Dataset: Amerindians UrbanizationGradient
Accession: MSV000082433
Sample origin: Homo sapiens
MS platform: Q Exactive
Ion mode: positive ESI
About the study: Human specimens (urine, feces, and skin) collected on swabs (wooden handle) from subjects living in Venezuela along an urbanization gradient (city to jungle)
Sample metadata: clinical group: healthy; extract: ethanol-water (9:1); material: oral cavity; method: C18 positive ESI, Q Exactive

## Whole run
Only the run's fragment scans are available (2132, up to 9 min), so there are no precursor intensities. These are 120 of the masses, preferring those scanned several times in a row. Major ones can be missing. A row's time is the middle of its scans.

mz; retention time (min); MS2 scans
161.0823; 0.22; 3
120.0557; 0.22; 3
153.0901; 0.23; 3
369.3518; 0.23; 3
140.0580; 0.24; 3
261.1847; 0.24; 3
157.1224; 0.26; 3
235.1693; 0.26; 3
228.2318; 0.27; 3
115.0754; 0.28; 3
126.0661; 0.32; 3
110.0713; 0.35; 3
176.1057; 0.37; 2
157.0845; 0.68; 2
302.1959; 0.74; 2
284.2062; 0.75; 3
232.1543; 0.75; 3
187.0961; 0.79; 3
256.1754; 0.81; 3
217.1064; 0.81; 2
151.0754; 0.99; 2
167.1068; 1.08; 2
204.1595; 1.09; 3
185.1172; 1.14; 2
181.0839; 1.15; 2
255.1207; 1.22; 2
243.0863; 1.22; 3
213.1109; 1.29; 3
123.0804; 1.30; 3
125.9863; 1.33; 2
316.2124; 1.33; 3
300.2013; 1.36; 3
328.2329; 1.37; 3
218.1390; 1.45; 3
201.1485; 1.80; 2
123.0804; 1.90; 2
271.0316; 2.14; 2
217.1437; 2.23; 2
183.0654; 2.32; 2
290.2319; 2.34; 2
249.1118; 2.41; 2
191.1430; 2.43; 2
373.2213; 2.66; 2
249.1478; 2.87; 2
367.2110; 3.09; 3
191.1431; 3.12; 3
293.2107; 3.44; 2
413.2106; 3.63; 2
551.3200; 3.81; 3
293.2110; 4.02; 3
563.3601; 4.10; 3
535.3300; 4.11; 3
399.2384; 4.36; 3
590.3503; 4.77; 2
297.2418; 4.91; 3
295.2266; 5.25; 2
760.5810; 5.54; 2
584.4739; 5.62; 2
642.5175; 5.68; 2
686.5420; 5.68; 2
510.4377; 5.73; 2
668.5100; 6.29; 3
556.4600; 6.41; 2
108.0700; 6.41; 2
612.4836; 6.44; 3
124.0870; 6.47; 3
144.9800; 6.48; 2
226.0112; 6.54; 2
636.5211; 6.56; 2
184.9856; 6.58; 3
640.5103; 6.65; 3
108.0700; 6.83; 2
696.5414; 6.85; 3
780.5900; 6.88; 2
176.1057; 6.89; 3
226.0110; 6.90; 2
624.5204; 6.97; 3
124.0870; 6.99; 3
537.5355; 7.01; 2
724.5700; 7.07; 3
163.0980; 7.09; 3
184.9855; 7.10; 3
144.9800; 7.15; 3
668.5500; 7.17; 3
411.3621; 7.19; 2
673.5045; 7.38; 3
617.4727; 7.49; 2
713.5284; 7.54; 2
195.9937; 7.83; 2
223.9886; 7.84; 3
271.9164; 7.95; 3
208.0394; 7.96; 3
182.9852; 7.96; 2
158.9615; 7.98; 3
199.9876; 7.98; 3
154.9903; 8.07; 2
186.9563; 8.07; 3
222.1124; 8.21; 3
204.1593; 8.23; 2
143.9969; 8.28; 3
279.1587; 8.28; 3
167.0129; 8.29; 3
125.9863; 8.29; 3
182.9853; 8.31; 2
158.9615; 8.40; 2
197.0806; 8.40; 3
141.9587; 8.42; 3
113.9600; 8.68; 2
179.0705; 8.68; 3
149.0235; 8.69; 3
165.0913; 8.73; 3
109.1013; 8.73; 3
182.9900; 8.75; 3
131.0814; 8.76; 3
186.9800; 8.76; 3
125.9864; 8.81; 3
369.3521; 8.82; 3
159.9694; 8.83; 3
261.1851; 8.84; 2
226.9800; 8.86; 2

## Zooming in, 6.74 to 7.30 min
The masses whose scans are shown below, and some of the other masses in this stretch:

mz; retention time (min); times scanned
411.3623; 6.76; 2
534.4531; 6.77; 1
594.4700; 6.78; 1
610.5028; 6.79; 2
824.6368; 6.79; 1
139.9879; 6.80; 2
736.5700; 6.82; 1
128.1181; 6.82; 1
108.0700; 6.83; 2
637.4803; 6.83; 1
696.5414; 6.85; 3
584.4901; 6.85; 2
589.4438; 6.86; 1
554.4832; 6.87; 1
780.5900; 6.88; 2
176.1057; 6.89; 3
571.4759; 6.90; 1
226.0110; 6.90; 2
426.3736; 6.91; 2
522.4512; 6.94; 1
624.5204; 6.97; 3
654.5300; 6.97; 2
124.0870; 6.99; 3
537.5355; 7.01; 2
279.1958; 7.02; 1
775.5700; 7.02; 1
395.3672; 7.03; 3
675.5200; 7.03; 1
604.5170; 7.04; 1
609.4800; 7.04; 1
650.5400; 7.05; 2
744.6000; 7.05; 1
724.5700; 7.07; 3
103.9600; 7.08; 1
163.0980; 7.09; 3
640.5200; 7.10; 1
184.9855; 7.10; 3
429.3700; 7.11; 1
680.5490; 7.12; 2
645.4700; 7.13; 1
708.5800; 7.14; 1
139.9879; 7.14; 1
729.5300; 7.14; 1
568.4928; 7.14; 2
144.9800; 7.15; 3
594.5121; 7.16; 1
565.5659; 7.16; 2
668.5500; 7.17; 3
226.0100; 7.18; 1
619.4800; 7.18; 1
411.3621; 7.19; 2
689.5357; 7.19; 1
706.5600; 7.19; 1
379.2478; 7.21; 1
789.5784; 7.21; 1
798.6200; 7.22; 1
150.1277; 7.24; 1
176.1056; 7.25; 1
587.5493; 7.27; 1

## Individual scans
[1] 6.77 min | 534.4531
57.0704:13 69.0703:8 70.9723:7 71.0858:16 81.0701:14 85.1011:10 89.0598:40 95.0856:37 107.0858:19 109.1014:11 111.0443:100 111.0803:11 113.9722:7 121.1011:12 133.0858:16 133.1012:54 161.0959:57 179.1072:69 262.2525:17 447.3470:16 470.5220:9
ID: Ion C33H60NO4+, likely [M+NH4]+ of C33H56O4; structure open. Confidence 0.82.
Annotated peaks: 57.0704: C4H9+; 69.0703: C5H9+; 71.0858: C5H11+; 81.0701: C6H9+; 85.1011: C6H13+; 95.0856: C7H11+; 107.0858: C8H11+; 109.1014: C8H13+; 111.0443: C6H7O2+; 111.0803: C7H11O+; 161.0959: C11H13O+; 179.1072: C11H15O2+; 262.2525: C18H32N+; 447.3470: C28H47O4+ (loss of C5H13N)

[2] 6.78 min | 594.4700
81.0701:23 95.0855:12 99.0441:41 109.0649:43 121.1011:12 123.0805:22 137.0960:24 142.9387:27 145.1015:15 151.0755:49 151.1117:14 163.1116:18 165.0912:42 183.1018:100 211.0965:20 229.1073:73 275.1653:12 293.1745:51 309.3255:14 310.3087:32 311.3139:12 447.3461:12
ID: By mass alone: 145.1015 C11H13+, 95.0855 C7H11+, 81.0701 C6H9+. Formula candidates: C35H64NO6+ 0.14.

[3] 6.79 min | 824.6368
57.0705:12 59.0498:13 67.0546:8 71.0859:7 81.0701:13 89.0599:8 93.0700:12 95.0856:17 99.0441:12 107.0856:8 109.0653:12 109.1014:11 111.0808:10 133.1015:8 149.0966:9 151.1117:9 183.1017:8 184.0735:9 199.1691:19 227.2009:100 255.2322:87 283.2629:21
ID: By mass alone: 149.0966 C10H13O+, 111.0808 C7H11O+, 109.1014 C8H13+, 109.0653 C7H9O+, 107.0856 C8H11+, 95.0856 C7H11+, 93.0700 C7H9+, 89.0599 C4H9O2+, 81.0701 C6H9+, 71.0859 C5H11+, 67.0546 C5H7+, 59.0498 C3H7O+, 57.0705 C4H9+.

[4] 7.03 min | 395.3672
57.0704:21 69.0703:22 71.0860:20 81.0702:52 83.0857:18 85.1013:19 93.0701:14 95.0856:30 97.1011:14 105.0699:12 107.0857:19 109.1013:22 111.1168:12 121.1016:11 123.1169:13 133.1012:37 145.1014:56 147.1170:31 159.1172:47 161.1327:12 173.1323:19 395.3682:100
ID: Ion C29H47+, likely [M+H-2H2O]+ of C29H50O2; structure open. Confidence 0.86.
Annotated peaks: 57.0704: C4H9+; 69.0703: C5H9+; 71.0860: C5H11+; 81.0702: C6H9+; 83.0857: C6H11+; 85.1013: C6H13+; 93.0701: C7H9+; 95.0856: C7H11+; 97.1011: C7H13+; 105.0699: C8H9+; 107.0857: C8H11+; 109.1013: C8H13+; 111.1168: C8H15+; 123.1169: C9H15+; 145.1014: C11H13+; 147.1170: C11H15+; 159.1172: C12H15+; 161.1327: C12H17+; 173.1323: C13H17+; 395.3682: C29H47+ precursor

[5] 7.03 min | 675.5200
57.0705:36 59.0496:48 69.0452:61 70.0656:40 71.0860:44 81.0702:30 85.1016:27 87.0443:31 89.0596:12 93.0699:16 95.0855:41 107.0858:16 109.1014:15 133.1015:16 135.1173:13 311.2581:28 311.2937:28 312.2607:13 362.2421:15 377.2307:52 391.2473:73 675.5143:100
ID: By mass alone: 135.1173 C10H15+, 109.1014 C8H13+, 107.0858 C8H11+, 95.0855 C7H11+, 93.0699 C7H9+, 89.0596 C4H9O2+, 87.0443 C4H7O2+, 85.1016 C6H13+, 81.0702 C6H9+, 71.0860 C5H11+, 70.0656 C4H8N+, 69.0452 C3H5N2+, 59.0496 C3H7O+, 57.0705 C4H9+. Often a marker: 89.0596 (polyethylene glycol unit), 70.0656 (proline immonium); isomers are possible.

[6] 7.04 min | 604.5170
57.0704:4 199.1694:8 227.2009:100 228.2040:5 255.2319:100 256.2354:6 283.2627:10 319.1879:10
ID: Formula candidates: C34H70NO7+ 0.33.

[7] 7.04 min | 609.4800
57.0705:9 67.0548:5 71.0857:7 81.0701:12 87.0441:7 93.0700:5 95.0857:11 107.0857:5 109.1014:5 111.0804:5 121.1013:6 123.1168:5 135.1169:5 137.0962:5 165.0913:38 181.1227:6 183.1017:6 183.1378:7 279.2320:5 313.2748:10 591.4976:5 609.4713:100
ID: By mass alone: 135.1169 C10H15+, 123.1168 C9H15+, 109.1014 C8H13+, 107.0857 C8H11+, 95.0857 C7H11+, 93.0700 C7H9+, 87.0441 C4H7O2+, 81.0701 C6H9+, 71.0857 C5H11+, 67.0548 C5H7+, 57.0705 C4H9+.

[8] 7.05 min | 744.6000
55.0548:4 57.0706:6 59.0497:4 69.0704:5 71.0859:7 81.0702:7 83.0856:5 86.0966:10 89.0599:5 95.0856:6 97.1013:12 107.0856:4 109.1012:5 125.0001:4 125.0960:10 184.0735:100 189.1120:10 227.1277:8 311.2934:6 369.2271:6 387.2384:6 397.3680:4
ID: By mass alone: 109.1012 C8H13+, 97.1013 C7H13+, 95.0856 C7H11+, 86.0966 C5H12N+, 83.0856 C6H11+, 81.0702 C6H9+, 71.0859 C5H11+, 69.0704 C5H9+, 57.0706 C4H9+. Formula candidates: C41H83N3O6P+ 0.09.

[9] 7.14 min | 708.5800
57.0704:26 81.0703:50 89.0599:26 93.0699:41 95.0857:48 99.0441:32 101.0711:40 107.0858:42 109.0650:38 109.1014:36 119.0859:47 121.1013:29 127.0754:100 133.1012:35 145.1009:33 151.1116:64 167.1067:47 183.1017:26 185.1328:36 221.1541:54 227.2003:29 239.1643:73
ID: By mass alone: 145.1009 C11H13+, 119.0859 C9H11+, 109.1014 C8H13+, 109.0650 C7H9O+, 107.0858 C8H11+, 101.0711 C4H9N2O+, 95.0857 C7H11+, 93.0699 C7H9+, 89.0599 C4H9O2+, 81.0703 C6H9+, 57.0704 C4H9+. Often a marker: 89.0599 (polyethylene glycol unit); isomers are possible.

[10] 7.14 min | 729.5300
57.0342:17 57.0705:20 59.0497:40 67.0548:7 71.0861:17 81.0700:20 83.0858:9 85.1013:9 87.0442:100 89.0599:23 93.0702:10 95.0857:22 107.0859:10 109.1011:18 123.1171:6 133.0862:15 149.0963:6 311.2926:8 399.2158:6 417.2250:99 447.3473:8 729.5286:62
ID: By mass alone: 149.0963 C10H13O+, 123.1171 C9H15+, 109.1011 C8H13+, 107.0859 C8H11+, 95.0857 C7H11+, 93.0702 C7H9+, 89.0599 C4H9O2+, 87.0442 C4H7O2+, 85.1013 C6H13+, 83.0858 C6H11+, 81.0700 C6H9+, 71.0861 C5H11+, 67.0548 C5H7+, 59.0497 C3H7O+, 57.0705 C4H9+, 57.0342 C3H5O+. Often a marker: 89.0599 (polyethylene glycol unit); isomers are possible.

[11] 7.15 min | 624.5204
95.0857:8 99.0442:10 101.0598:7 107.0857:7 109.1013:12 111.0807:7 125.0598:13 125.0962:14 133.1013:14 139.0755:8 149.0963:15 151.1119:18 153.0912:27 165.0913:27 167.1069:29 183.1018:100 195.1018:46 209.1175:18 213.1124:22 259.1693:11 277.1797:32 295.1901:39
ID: Tentative composition C37H70NO6+. Confidence 0.52.
Annotated peaks: 95.0857: C7H11+; 99.0442: C5H7O2+; 101.0598: C5H9O2+; 107.0857: C8H11+; 109.1013: C8H13+; 111.0807: C7H11O+; 125.0598: C7H9O2+; 139.0755: C8H11O2+; 149.0963: C10H13O+; 151.1119: C10H15O+; 153.0912: C9H13O2+; 165.0913: C10H13O2+; 167.1069: C10H15O2+; 183.1018: C10H15O3+; 195.1018: C11H15O3+; 209.1175: C12H17O3+; 213.1124: C11H17O4+; 259.1693: C17H23O2+; 277.1797: C17H25O3+; 295.1901: C17H27O4+

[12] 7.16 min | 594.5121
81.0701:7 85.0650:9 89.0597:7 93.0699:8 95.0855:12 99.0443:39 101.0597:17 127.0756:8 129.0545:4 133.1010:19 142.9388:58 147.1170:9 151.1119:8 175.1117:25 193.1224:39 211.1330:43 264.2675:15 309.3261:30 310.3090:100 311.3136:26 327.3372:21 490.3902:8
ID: By mass alone: 147.1170 C11H15+, 127.0756 C7H11O2+, 99.0443 C5H7O2+, 95.0855 C7H11+, 93.0699 C7H9+, 89.0597 C4H9O2+, 85.0650 C5H9O+, 81.0701 C6H9+.

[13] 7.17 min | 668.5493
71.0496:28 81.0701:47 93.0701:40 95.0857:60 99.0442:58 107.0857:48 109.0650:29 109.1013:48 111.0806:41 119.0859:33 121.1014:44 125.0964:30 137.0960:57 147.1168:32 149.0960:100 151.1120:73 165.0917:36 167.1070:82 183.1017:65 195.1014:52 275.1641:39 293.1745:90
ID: By mass alone: 151.1120 C10H15O+, 147.1168 C11H15+, 119.0859 C9H11+, 111.0806 C7H11O+, 109.1013 C8H13+, 109.0650 C7H9O+, 107.0857 C8H11+, 95.0857 C7H11+, 93.0701 C7H9+, 81.0701 C6H9+, 71.0496 C4H7O+. Formula candidates: C39H74NO7+ 0.21.

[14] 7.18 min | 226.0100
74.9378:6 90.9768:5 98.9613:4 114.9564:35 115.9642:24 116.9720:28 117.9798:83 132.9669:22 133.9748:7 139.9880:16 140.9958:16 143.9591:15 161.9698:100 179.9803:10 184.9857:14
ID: Likely inorganic or metal-containing ion. Confidence 0.80.

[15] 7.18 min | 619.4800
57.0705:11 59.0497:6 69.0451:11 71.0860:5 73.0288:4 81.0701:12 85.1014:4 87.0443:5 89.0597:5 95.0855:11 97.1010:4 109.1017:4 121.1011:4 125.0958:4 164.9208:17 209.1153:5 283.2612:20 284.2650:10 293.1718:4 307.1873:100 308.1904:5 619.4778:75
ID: Tentative composition C33H68N2O6P+. A better scan would help confirm this.

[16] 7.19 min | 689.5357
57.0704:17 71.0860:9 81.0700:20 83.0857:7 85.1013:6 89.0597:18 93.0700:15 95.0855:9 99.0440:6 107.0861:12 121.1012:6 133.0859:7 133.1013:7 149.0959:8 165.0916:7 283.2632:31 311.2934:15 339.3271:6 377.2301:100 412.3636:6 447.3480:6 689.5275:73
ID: By mass alone: 107.0861 C8H11+, 95.0855 C7H11+, 93.0700 C7H9+, 89.0597 C4H9O2+, 85.1013 C6H13+, 83.0857 C6H11+, 81.0700 C6H9+, 71.0860 C5H11+, 57.0704 C4H9+. Often a marker: 89.0597 (polyethylene glycol unit); isomers are possible.

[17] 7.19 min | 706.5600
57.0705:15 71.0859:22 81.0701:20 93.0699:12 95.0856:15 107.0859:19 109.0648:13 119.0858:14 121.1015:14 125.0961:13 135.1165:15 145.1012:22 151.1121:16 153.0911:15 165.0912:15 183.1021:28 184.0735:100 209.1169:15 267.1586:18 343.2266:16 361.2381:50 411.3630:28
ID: By mass alone: 151.1121 C10H15O+, 145.1012 C11H13+, 135.1165 C10H15+, 119.0858 C9H11+, 107.0859 C8H11+, 95.0856 C7H11+, 93.0699 C7H9+, 81.0701 C6H9+, 71.0859 C5H11+, 57.0705 C4H9+.

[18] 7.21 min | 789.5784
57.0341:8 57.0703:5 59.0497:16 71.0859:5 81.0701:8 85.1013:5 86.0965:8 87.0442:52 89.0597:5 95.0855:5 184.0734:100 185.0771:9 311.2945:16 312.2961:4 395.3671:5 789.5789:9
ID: By mass alone: 87.0442 C4H7O2+, 86.0965 C5H12N+, 81.0701 C6H9+, 71.0859 C5H11+, 59.0497 C3H7O+, 57.0341 C3H5O+.

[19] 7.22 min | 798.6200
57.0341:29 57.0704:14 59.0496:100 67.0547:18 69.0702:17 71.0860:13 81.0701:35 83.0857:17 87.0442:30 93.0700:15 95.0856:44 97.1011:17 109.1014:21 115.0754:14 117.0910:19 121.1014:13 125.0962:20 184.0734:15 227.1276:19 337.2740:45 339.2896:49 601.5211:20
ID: By mass alone: 109.1014 C8H13+, 97.1011 C7H13+, 95.0856 C7H11+, 93.0700 C7H9+, 87.0442 C4H7O2+, 83.0857 C6H11+, 81.0701 C6H9+, 71.0860 C5H11+, 69.0702 C5H9+, 67.0547 C5H7+, 59.0496 C3H7O+, 57.0704 C4H9+, 57.0341 C3H5O+.

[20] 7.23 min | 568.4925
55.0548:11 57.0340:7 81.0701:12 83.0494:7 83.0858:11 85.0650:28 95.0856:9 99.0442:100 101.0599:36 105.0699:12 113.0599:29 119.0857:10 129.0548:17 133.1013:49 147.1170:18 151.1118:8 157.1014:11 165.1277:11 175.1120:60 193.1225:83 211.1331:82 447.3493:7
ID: Tentative composition C34H66NO5+. A better scan would help confirm this. Confidence 0.82.
Annotated peaks: 55.0548: C4H7+; 57.0340: C3H5O+; 81.0701: C6H9+; 83.0494: C5H7O+; 83.0858: C6H11+; 85.0650: C5H9O+; 95.0856: C7H11+; 99.0442: C5H7O2+; 101.0599: C5H9O2+; 105.0699: C8H9+; 113.0599: C6H9O2+; 119.0857: C9H11+; 129.0548: C6H9O3+; 147.1170: C11H15+; 151.1118: C10H15O+; 157.1014: C12H13+; 165.1277: C11H17O+; 175.1120: C12H15O+; 193.1225: C12H17O2+; 211.1331: C12H19O3+

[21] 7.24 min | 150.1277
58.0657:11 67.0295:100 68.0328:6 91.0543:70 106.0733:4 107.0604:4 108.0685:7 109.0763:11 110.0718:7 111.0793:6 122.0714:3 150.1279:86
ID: The ion is C10H16N+.

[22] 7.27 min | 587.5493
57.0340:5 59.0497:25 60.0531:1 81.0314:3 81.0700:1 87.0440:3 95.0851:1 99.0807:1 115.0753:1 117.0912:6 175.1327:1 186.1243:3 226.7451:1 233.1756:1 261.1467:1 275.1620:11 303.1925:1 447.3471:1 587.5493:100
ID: Tentatively N-[2-(hexadecanoylamino)ethyl]octadecanamide, CCCCCCCCCCCCCCCCCC(=O)NCCNC(=O)CCCCCCCCCCCCCCC or a related isomer (C36H72N2O2, [M+Na]+). This ion alone may not settle the call. Confidence 0.54.
Annotated peaks: 57.0340: C3H5O+; 59.0497: C3H7O+; 81.0314: C3H6NaO+; 87.0440: C4H7O2+; 115.0753: C6H11O2+; 117.0912: C6H13O2+; 587.5493: C36H72N2NaO2+ precursor

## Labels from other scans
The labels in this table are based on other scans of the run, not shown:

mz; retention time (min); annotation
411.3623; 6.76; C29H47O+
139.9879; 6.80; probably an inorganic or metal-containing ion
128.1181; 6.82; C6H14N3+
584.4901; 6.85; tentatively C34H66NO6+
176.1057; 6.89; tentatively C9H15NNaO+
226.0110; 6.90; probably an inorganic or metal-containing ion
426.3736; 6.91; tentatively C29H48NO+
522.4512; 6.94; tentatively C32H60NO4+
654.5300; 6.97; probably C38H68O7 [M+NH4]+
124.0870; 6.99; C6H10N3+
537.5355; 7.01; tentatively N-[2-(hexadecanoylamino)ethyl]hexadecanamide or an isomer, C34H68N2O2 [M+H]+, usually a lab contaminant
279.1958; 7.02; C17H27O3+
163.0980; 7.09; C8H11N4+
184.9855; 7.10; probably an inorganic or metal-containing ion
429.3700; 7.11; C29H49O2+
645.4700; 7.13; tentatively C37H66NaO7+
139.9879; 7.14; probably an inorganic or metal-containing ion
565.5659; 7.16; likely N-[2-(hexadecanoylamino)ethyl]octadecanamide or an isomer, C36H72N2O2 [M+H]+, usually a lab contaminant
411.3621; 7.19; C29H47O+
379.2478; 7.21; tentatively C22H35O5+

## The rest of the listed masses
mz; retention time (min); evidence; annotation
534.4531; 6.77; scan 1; probably C33H56O4 [M+NH4]+
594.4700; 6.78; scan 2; not assigned
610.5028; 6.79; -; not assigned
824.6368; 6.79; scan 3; not assigned
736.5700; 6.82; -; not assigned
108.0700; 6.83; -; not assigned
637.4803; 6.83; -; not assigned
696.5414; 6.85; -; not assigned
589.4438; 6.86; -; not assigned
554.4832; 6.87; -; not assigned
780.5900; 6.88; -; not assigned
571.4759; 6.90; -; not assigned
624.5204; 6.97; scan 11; tentatively C37H70NO6+
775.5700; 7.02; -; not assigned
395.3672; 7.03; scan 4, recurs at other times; probably C29H50O2 [M+H-2H2O]+ (perhaps background, or a peak's tail)
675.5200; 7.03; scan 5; not assigned
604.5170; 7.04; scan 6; not assigned
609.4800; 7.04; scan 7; not assigned
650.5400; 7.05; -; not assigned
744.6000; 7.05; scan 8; not assigned
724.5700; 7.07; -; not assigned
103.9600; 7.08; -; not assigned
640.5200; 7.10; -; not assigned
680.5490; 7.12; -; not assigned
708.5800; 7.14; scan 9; not assigned
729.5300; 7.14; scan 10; not assigned
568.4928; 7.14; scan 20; tentatively C34H66NO5+
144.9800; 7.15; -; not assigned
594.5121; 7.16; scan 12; not assigned
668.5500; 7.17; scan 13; not assigned
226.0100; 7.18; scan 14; probably an inorganic or metal-containing ion
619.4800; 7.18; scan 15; tentatively C33H68N2O6P+
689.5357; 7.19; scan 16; not assigned
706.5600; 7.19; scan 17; not assigned
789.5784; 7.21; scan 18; not assigned
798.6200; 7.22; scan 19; not assigned
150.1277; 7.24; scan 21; probably C10H16N+
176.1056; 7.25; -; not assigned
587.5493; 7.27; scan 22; tentatively N-[2-(hexadecanoylamino)ethyl]octadecanamide or an isomer, C36H72N2O2 [M+Na]+, usually a lab contaminant